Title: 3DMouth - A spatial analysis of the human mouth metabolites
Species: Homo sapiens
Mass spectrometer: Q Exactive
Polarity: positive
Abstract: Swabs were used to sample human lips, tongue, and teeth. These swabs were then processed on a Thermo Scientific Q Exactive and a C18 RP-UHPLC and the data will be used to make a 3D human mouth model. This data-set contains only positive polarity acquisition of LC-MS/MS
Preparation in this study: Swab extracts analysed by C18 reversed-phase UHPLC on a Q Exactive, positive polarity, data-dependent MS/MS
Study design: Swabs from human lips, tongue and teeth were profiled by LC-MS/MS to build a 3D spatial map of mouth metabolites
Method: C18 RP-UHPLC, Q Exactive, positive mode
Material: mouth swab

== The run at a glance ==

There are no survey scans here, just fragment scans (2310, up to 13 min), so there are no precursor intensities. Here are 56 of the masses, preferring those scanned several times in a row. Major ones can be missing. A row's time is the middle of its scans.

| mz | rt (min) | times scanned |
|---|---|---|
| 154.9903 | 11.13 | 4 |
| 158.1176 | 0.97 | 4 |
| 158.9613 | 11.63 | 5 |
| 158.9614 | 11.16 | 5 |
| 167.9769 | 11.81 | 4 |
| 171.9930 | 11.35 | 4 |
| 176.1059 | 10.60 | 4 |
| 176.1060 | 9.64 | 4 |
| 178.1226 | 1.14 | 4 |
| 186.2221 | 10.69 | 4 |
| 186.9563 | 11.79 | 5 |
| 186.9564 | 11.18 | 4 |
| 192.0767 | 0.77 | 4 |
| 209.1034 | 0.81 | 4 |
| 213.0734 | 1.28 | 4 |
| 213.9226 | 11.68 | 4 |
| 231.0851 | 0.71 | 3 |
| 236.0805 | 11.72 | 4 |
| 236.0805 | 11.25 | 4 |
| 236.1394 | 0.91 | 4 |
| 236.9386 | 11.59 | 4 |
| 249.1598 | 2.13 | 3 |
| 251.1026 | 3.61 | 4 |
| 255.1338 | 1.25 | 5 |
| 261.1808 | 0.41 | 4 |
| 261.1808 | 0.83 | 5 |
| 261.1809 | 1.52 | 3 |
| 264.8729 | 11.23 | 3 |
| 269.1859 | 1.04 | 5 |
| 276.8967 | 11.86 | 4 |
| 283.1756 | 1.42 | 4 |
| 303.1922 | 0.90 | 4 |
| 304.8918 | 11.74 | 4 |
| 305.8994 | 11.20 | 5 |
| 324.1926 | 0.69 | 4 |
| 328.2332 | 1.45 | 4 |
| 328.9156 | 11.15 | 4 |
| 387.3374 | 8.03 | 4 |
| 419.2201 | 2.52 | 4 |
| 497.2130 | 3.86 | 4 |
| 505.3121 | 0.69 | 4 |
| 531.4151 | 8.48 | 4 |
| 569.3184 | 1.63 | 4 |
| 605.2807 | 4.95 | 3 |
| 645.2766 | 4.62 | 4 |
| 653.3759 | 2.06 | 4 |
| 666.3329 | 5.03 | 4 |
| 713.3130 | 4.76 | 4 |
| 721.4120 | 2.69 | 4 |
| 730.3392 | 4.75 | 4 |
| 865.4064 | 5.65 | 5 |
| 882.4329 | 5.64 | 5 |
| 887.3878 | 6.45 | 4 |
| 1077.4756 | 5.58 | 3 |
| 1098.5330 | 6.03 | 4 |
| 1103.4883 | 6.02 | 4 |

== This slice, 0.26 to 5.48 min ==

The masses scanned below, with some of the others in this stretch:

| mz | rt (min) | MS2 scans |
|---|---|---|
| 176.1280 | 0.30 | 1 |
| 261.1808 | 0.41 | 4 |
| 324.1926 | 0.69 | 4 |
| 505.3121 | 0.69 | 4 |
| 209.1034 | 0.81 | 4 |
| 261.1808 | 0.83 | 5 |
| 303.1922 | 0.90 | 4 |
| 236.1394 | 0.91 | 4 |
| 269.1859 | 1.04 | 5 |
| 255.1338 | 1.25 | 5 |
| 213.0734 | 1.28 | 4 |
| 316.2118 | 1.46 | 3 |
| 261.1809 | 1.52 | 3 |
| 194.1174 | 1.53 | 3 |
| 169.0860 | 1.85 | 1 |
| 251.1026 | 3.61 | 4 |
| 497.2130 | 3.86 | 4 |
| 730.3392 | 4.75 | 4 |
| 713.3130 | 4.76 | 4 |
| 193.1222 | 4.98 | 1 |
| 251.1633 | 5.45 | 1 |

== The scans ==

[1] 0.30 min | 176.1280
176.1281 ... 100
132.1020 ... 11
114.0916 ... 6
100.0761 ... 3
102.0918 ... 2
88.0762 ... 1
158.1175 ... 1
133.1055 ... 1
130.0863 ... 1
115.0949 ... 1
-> The ion is C8H18NO3+. (p = 1.00).
Peak assignments: 88.0762: C4H10NO+ (loss of C4H8O2); 100.0761: C5H10NO+ (loss of C3H8O2); 102.0918: C5H12NO+ (loss of C3H6O2); 114.0916: C6H12NO+ (loss of C2H6O2); 130.0863: C6H12NO2+ (loss of C2H6O); 132.1020: C6H14NO2+ (loss of C2H4O); 158.1175: C8H16NO2+ (loss of H2O); 176.1281: precursor

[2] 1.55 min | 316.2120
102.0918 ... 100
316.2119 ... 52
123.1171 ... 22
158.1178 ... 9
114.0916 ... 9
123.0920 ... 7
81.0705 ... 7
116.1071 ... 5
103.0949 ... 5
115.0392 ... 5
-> Ion C16H30NO5+, likely [M+H]+ of C16H29NO5; structure open. (p = 0.91).
Candidates for C16H29NO5 [M+H]+, with the chance of each: COC(=O)CCC(=O)OCCN1C(C)(C)CC(O)CC1(C)C: 25%; C=C(CC(=O)OC)OOCCN1C(C)(C)CC(O)CC1(C)C: 9%; other: 66%
Peak assignments: 81.0705: C6H9+; 102.0918: C5H12NO+; 114.0916: C6H12NO+; 115.0392: C5H7O3+; 116.1071: C6H14NO+; 123.1171: C9H15+; 158.1178: C8H16NO2+; 316.2119: precursor

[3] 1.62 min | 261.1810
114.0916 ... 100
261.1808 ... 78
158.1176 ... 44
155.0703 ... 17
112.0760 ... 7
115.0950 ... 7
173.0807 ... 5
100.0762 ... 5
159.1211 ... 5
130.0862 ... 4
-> Ion C12H25N2O4+, likely [M+H]+ of C12H24N2O4; structure open. (p = 0.97).
Candidates for C12H24N2O4 [M+H]+, with the chance of each: [O-][N+]1(CCOCCN2CCOCC2)CCOCC1 (in silico): 12%; other: 88%
Peak assignments: 100.0762: C5H10NO+; 112.0760: C6H10NO+; 114.0916: C6H12NO+; 158.1176: C8H16NO2+; 261.1808: precursor

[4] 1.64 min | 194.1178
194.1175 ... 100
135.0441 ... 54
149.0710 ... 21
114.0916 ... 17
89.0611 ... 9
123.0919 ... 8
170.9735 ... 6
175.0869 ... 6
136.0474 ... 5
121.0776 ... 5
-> The ion is C11H16NO2+. (p = 0.98).
Peak assignments: 114.0916: C6H12NO+ (loss of C5H4O); 135.0441: C8H7O2+ (loss of C3H9N); 194.1175: precursor

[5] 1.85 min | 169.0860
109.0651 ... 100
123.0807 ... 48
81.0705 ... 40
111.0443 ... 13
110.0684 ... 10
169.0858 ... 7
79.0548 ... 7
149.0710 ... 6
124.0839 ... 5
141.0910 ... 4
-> Ion C9H13O3+, likely [M+H]+ of C9H12O3; structure open. (p = 0.82).
Candidates for C9H12O3 [M+H]+, with the chance of each: 3-methyl-2-(3-oxobutyl)-2H-furan-5-one, CC(=O)CCC1OC(=O)C=C1C: 13%; 3,5-dimethyl-5-(2-oxopropyl)furan-2-one, CC(=O)CC1(C)C=C(C)C(=O)O1: 5%; CC(=O)CCC1=C(C)COC1=O (in silico): 4%; other: 78%
Peak assignments: 79.0548: C6H7+ (loss of C3H6O3); 81.0705: C6H9+ (loss of C3H4O3); 109.0651: C7H9O+ (loss of C2H4O2); 111.0443: C6H7O2+ (loss of C3H6O); 123.0807: C8H11O+ (loss of CH2O2); 141.0910: C8H13O2+ (loss of CO); 169.0858: precursor

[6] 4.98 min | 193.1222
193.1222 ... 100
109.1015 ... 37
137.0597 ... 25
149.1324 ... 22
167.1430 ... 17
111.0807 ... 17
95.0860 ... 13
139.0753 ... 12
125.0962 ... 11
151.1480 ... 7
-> The ion is C12H17O2+. (p = 1.00).
Peak assignments: 95.0860: C7H11+ (loss of C5H6O2); 109.1015: C8H13+ (loss of C4H4O2); 111.0807: C7H11O+ (loss of C5H6O); 125.0962: C8H13O+ (loss of C4H4O); 137.0597: C8H9O2+ (loss of C4H8); 139.0753: C8H11O2+ (loss of C4H6); 149.1324: C11H17+ (loss of CO2); 193.1222: precursor

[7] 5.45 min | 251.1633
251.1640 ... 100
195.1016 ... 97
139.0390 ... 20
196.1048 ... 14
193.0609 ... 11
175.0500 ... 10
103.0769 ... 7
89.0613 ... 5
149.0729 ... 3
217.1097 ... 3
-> Ion C15H23O3+, likely [M+H]+ of C15H22O3; structure open. (p = 0.95).
Candidates for C15H22O3 [M+H]+, with the chance of each: 3,5-Di-Tert-Butyl-4-Hydroxybenzoic Acid, CC(C)(C)c1cc(C(=O)O)cc(C(C)(C)C)c1O: 17%; other: 83%
Peak assignments: 103.0769: C5H11O2+; 139.0390: C7H7O3+; 195.1016: C11H15O3+ (loss of C4H8); 251.1640: precursor

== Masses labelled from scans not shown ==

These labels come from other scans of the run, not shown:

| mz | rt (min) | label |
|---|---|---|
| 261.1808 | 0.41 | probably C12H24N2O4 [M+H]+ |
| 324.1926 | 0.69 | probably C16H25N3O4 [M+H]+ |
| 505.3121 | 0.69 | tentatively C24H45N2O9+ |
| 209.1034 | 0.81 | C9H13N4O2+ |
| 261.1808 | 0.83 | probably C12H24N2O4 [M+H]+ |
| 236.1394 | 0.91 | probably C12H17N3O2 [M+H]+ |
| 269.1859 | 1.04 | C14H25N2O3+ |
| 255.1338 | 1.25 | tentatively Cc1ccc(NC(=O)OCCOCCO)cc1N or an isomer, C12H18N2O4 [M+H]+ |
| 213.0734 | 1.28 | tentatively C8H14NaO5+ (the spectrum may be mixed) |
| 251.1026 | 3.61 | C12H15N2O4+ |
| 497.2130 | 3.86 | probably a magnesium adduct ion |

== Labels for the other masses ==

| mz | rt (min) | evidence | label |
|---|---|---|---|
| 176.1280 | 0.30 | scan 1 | C8H18NO3+ |
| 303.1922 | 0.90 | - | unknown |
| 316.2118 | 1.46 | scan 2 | probably C16H29NO5 [M+H]+ |
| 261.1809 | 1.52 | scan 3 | probably C12H24N2O4 [M+H]+ |
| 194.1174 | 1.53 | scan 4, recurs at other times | C11H16NO2+ (perhaps background, or a peak's tail) |
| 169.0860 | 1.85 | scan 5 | probably C9H12O3 [M+H]+ |
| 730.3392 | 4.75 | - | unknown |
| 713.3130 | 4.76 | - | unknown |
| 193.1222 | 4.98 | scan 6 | C12H17O2+ |
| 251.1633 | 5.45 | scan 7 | probably C15H22O3 [M+H]+ |